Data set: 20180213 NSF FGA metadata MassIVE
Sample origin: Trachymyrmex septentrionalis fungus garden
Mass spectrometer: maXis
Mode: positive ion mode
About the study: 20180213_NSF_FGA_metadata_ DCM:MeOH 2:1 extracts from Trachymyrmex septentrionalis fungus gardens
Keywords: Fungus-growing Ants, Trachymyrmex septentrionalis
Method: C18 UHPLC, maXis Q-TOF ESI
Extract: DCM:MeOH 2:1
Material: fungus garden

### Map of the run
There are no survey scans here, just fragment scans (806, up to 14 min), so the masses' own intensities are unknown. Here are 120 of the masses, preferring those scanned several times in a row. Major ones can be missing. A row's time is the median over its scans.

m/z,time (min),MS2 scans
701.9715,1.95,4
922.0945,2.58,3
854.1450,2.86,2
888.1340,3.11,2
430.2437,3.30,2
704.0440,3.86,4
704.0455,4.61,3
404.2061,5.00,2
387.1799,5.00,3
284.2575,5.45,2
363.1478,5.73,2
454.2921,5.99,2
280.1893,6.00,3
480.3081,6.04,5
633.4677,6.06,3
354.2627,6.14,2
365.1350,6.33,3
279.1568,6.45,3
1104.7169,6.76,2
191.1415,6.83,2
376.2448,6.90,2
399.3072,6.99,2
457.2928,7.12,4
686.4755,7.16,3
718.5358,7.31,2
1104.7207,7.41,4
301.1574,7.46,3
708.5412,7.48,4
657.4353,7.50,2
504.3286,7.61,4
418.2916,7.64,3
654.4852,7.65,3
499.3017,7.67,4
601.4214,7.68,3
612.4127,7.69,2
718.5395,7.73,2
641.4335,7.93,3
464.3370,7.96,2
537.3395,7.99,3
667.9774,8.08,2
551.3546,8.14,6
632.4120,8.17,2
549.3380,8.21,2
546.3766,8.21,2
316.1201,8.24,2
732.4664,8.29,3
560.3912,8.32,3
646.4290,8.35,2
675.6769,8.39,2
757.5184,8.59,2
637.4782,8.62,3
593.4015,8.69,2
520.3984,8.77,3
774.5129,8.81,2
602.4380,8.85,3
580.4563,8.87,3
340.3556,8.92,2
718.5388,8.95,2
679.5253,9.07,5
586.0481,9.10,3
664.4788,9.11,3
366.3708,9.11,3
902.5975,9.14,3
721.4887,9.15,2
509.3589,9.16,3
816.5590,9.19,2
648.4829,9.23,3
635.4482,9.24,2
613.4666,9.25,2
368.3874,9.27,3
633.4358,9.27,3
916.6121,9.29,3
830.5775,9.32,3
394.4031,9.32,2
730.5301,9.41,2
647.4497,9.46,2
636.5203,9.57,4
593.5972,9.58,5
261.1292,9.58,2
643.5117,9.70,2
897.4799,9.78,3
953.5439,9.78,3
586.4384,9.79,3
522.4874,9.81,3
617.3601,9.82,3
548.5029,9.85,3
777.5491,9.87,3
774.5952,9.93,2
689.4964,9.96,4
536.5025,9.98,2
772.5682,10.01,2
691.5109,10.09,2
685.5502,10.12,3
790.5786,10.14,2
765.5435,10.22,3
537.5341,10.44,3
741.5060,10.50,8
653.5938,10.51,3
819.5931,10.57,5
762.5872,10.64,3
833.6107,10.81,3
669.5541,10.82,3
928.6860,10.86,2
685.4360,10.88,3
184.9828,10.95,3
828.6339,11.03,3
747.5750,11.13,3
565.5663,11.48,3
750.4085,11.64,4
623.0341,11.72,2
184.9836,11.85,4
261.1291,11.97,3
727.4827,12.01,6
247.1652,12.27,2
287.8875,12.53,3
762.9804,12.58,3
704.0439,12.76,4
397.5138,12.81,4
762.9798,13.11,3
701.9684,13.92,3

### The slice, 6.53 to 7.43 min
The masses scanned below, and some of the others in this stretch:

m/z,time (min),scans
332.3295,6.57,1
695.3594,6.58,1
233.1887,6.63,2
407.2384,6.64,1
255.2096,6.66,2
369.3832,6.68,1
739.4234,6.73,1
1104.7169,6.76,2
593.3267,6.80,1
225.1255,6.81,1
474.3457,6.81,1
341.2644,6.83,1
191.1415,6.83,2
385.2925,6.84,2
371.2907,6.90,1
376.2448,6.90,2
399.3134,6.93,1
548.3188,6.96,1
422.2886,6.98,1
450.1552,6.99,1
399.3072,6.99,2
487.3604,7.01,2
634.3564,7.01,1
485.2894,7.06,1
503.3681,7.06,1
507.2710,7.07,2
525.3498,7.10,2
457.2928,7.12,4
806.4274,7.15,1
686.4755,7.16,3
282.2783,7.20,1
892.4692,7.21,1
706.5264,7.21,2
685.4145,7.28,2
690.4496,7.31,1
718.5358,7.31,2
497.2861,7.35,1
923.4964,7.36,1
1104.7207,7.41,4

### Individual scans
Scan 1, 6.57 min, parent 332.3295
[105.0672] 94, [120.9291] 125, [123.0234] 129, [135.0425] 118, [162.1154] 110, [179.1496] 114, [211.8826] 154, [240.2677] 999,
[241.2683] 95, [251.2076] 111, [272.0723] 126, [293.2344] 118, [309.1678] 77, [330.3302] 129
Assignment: [M]+ of C23H42N: Benzyl-dimethyl-tetradecylammonium, CCCCCCCCCCCCCC[N+](C)(C)Cc1ccccc1, or an isomer much like it.

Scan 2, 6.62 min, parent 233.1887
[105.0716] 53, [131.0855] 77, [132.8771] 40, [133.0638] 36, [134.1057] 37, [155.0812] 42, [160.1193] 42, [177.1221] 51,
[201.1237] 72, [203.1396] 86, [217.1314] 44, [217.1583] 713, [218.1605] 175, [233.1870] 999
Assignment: By mass alone: 131.0855 C10H11+. Formula candidates: C16H25O+ 0.35. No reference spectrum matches.

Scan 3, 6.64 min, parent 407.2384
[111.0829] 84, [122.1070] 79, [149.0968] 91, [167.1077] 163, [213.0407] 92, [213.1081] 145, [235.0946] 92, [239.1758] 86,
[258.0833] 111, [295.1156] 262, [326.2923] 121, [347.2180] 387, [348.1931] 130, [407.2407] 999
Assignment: Losses from the precursor: C2H4O2 to 347.2180. By mass alone: 167.1077 C10H15O2+, 149.0968 C10H13O+. No formula scored well. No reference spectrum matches.

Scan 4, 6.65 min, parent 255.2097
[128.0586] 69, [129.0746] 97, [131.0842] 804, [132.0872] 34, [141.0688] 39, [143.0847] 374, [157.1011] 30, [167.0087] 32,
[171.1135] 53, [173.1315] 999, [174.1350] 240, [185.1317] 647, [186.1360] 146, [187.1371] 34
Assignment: Composition C19H27+; not identified further.
Possible structures (probability): 18-Norabieta-8,11,13-trien-4-ol, CC(C)c1ccc2c(c1)CCC1C(C)(O)CCCC21C as [M+H-H2O]+: 0.31 | CC1=CCCC2(C)c3ccc(C(C)C)cc3CCC12 as [M+H]+ (in silico): 0.06 | CC1=CCC2(C)c3ccc(C(C)C)cc3CCC2C1 as [M+H]+: 0.04 | other: 0.59

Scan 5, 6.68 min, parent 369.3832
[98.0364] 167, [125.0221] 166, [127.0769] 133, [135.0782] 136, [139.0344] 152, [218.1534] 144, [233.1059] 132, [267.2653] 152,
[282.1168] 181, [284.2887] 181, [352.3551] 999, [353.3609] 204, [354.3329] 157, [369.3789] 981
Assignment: Losses from the precursor: NH3 to 352.3551. Formula candidates: C23H49N2O+ 0.30. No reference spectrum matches.

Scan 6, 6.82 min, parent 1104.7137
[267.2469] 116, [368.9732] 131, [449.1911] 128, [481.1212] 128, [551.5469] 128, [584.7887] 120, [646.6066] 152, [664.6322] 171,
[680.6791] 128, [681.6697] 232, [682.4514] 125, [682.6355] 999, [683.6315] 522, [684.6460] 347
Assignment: Ion formula probably C54H107NO19P+.
Possible structures for C54H106NO19P [M+H]+ (probability): MIPC-D (C24), CCCCCCCCCCCCCCCCCCCCCC(O)C(O)C(=O)NC(COP(=O)(O)OC1C(O)C(O)C(O)C(O)C1OC1OC(CO)C(O)C(O)C1O)C(O)C(O)CCCCCCCCCCCCCC: 0.29 | other: 0.71

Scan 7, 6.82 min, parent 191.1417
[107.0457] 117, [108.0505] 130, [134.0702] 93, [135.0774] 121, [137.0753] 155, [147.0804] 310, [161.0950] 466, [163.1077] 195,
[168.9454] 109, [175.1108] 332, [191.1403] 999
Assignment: Formula candidates: C13H19O+ 0.39. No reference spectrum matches.

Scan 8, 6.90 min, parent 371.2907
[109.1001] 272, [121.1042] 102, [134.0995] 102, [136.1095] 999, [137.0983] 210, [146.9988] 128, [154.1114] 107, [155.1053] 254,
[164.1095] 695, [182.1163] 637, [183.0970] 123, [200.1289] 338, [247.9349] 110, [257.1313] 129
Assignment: Ion formula probably C20H39N2O4+. Another ion of the same compound would help confirm this. Some main peaks are unassigned, so the spectrum may be mixed.

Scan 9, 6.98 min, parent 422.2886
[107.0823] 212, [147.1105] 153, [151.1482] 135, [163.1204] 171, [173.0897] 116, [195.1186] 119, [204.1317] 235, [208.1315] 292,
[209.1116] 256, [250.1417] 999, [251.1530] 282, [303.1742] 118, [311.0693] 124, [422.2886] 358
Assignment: Ion formula probably C24H40NO5+.

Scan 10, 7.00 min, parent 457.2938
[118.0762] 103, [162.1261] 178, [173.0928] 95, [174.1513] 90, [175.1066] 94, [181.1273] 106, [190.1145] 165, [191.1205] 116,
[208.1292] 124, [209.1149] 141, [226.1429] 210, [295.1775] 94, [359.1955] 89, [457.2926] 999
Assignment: Ion formula probably C28H41O5+. This scan alone may not settle the call.

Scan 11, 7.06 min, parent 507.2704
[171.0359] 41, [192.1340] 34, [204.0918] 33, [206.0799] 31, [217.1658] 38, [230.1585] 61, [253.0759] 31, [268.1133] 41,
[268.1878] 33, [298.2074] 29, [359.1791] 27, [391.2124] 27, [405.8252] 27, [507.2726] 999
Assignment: Ion formula probably C29H40NaO6+. Another ion of the same compound would help confirm this.

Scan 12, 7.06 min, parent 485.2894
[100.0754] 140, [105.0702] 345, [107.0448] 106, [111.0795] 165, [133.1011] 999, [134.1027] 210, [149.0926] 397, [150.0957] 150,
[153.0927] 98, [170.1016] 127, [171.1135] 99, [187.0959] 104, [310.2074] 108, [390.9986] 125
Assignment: Fragment formulas: 187.0959 C9H15O4+, 133.1011 C10H13+, 111.0795 C7H11O+, 105.0702 C8H9+. CCCc1ccc(C2OC(C(O)CO)C3OC(c4ccc(CCC)cc4)OC(CCC)C3O2)cc1; C29H40O6, [M+H]+. No standard was run.
Possible structures for C29H40O6 [M+H]+ (probability): CCCc1ccc(C2OC(C(O)CO)C3OC(c4ccc(CCC)cc4)OC(CCC)C3O2)cc1: 0.91 | other: 0.09

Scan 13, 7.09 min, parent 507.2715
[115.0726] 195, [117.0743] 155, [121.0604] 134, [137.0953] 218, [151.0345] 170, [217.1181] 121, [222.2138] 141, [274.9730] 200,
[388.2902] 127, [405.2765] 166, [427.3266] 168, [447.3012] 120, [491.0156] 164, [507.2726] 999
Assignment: Appears at about the same time as scan 12, and the two masses fit one molecule, C29H40O6, as [M+H]+ there and [M+Na]+ here. That would make the ion C29H40NaO6+.

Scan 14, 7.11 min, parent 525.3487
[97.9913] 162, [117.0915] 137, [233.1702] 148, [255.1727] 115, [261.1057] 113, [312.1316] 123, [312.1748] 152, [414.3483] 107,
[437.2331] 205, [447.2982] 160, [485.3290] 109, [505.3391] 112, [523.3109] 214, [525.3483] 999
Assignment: Losses from the precursor: HF to 505.3391. By mass alone: 117.0915 C6H13O2+. No formula scored well. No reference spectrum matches.

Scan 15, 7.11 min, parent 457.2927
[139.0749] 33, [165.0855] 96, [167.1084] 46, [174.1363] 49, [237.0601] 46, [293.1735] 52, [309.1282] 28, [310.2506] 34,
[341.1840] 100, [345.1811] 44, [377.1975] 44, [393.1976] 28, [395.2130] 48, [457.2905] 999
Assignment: Ion formula probably C28H41O5+. This scan alone may not settle the call.

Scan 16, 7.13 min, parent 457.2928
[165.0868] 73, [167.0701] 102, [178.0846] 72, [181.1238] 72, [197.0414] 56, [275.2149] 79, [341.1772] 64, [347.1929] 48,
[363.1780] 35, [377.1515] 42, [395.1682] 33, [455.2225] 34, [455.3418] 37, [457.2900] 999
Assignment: Ion formula probably C28H41O5+. This scan alone may not settle the call.

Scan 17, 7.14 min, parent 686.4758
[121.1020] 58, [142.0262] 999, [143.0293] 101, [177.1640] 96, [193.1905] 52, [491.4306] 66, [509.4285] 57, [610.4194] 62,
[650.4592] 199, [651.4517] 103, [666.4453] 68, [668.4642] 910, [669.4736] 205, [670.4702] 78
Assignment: Losses from the precursor: H2O to 668.4642. By mass alone: 121.1020 C9H13+. Formula candidates: C36H68N3O7S+ 0.37. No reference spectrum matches.

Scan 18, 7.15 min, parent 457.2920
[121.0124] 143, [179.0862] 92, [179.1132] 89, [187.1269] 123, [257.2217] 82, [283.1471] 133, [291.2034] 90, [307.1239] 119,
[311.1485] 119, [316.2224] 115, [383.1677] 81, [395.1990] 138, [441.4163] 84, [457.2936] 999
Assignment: Ion formula probably C28H41O5+. This scan alone may not settle the call.

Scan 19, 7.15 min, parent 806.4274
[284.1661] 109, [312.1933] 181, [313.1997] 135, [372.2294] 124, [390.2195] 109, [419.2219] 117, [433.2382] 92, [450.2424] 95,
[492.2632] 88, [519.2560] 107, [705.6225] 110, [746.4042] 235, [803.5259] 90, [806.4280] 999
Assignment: Losses from the precursor: C2H4O2 to 746.4042. No formula scored well. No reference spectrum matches.

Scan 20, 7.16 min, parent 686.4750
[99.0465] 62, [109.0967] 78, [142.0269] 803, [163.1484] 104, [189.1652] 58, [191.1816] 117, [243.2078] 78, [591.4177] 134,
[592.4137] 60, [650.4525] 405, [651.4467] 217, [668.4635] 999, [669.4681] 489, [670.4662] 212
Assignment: Losses from the precursor: H2O to 668.4635, 2 H2O to 650.4525. By mass alone: 163.1484 C12H19+. No formula scored well. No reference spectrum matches.

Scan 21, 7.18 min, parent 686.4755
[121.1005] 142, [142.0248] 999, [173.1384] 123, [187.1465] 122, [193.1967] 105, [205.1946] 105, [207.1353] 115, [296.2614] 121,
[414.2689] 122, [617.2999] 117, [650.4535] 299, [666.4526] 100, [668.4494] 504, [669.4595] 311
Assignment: Losses from the precursor: 2 H2O to 650.4535. Likely the lipid PE 30:0 (C35H70NO8P, [M+Na]+). Another ion of the same compound would help confirm this.

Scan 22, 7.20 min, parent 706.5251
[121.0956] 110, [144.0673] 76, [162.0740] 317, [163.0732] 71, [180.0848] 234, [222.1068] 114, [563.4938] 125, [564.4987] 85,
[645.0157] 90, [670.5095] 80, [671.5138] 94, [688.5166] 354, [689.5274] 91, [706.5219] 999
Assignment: Losses from the precursor: H2O to 688.5166. Ion formula probably C41H72NO8+.

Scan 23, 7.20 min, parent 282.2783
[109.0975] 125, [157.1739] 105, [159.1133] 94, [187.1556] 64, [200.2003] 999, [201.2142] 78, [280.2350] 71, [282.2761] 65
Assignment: Ion C18H36NO+, likely [M+H]+ of C18H35NO; structure open.

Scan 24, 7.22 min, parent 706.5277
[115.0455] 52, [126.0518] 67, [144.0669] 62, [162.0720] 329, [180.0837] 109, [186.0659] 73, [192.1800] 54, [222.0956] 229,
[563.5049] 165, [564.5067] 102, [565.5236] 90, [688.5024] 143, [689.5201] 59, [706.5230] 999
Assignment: Ion formula probably C41H72NO8+. This scan alone may not settle the call.

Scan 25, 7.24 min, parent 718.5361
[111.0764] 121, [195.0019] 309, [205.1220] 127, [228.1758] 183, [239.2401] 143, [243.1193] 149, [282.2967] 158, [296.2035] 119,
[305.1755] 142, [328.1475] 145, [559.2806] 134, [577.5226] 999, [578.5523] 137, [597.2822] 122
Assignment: Level 3: PE 34:1 | C39H76NO8P | [M+H]+. Only the total of carbons and double bonds is known.

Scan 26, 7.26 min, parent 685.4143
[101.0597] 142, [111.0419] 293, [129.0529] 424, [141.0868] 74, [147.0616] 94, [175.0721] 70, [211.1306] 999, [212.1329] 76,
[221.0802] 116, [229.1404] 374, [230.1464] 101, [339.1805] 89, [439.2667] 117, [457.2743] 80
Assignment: Ion formula probably C36H61O12+. Another ion of the same compound would help confirm this.

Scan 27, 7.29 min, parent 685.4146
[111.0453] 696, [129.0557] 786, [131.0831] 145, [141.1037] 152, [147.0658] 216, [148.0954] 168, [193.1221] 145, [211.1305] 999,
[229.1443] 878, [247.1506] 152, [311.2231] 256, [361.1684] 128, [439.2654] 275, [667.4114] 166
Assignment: Ion formula probably C36H61O12+. This scan alone may not settle the call.

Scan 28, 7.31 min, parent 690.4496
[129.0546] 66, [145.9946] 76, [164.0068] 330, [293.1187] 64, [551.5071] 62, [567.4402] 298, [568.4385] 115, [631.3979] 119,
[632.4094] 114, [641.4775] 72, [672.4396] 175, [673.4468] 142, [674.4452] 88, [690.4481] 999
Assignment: Losses from the precursor: H2O to 672.4396. Assigned product ions: 672.4396 C39H63NO6P+, 567.4402 C37H59O4+. Ion formula probably C39H65NO7P+.

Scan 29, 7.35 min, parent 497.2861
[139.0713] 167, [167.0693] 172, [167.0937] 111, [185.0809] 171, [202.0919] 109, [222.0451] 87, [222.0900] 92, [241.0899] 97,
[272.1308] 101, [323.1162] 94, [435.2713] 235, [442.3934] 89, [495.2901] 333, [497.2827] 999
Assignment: Ion formula probably C28H42NaO6+. Another ion of the same compound would help confirm this.

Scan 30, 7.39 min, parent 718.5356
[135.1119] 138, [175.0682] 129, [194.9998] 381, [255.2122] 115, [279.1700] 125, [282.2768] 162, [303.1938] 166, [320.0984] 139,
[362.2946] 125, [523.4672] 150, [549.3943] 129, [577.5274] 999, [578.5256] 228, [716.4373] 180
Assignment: Peaks explained: 578.5256 C33H73NO4P+, 577.5274 C34H74O4P+, 303.1938 C19H27O3+, 282.2768 C18H36NO+. Ion formula probably C39H77NO8P+.

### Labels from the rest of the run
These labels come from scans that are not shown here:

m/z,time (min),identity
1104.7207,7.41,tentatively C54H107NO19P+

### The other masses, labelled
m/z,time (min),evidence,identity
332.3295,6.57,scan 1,"likely Benzyl-dimethyl-tetradecylammonium or an isomer, C23H42N [M]+, usually a lab contaminant"
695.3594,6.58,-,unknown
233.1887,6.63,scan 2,unknown
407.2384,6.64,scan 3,unknown
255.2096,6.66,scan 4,C19H27+
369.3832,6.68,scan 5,unknown
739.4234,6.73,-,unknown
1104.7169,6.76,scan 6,tentatively C54H107NO19P+
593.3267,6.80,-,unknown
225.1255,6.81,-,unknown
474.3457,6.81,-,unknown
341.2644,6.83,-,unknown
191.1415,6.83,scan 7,unknown
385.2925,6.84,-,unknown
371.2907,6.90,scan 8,tentatively C20H39N2O4+ (the spectrum may be mixed)
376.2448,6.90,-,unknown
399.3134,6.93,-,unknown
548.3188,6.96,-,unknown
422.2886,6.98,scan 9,tentatively C24H40NO5+
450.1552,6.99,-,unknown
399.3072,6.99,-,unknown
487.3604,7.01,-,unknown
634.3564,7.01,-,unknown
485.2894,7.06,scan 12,"CCCc1ccc(C2OC(C(O)CO)C3OC(c4ccc(CCC)cc4)OC(CCC)C3O2)cc1, C29H40O6 [M+H]+"
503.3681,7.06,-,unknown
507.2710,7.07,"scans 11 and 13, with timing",probably [M+Na]+ of the molecule that gives 485.2894 (C29H40O6)
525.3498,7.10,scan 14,unknown
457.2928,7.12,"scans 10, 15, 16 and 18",tentatively C28H41O5+
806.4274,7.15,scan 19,unknown
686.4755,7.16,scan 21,"likely PE 30:0, C35H70NO8P [M+Na]+"
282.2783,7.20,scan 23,probably C18H35NO [M+H]+
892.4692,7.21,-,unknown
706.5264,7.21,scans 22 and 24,tentatively C41H72NO8+
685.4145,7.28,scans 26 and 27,tentatively C36H61O12+
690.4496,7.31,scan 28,tentatively C39H65NO7P+
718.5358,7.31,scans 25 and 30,"PE 34:1, C39H76NO8P [M+H]+"
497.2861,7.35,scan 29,tentatively C28H42NaO6+
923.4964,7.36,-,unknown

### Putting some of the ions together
- At 7.06 min, 2 masses probably come from one molecule, CCCc1ccc(C2OC(C(O)CO)C3OC(c4ccc(CCC)cc4)OC(CCC)C3O2)cc1 (C29H40O6): 485.2894 [M+H]+ and 507.2710 [M+Na]+.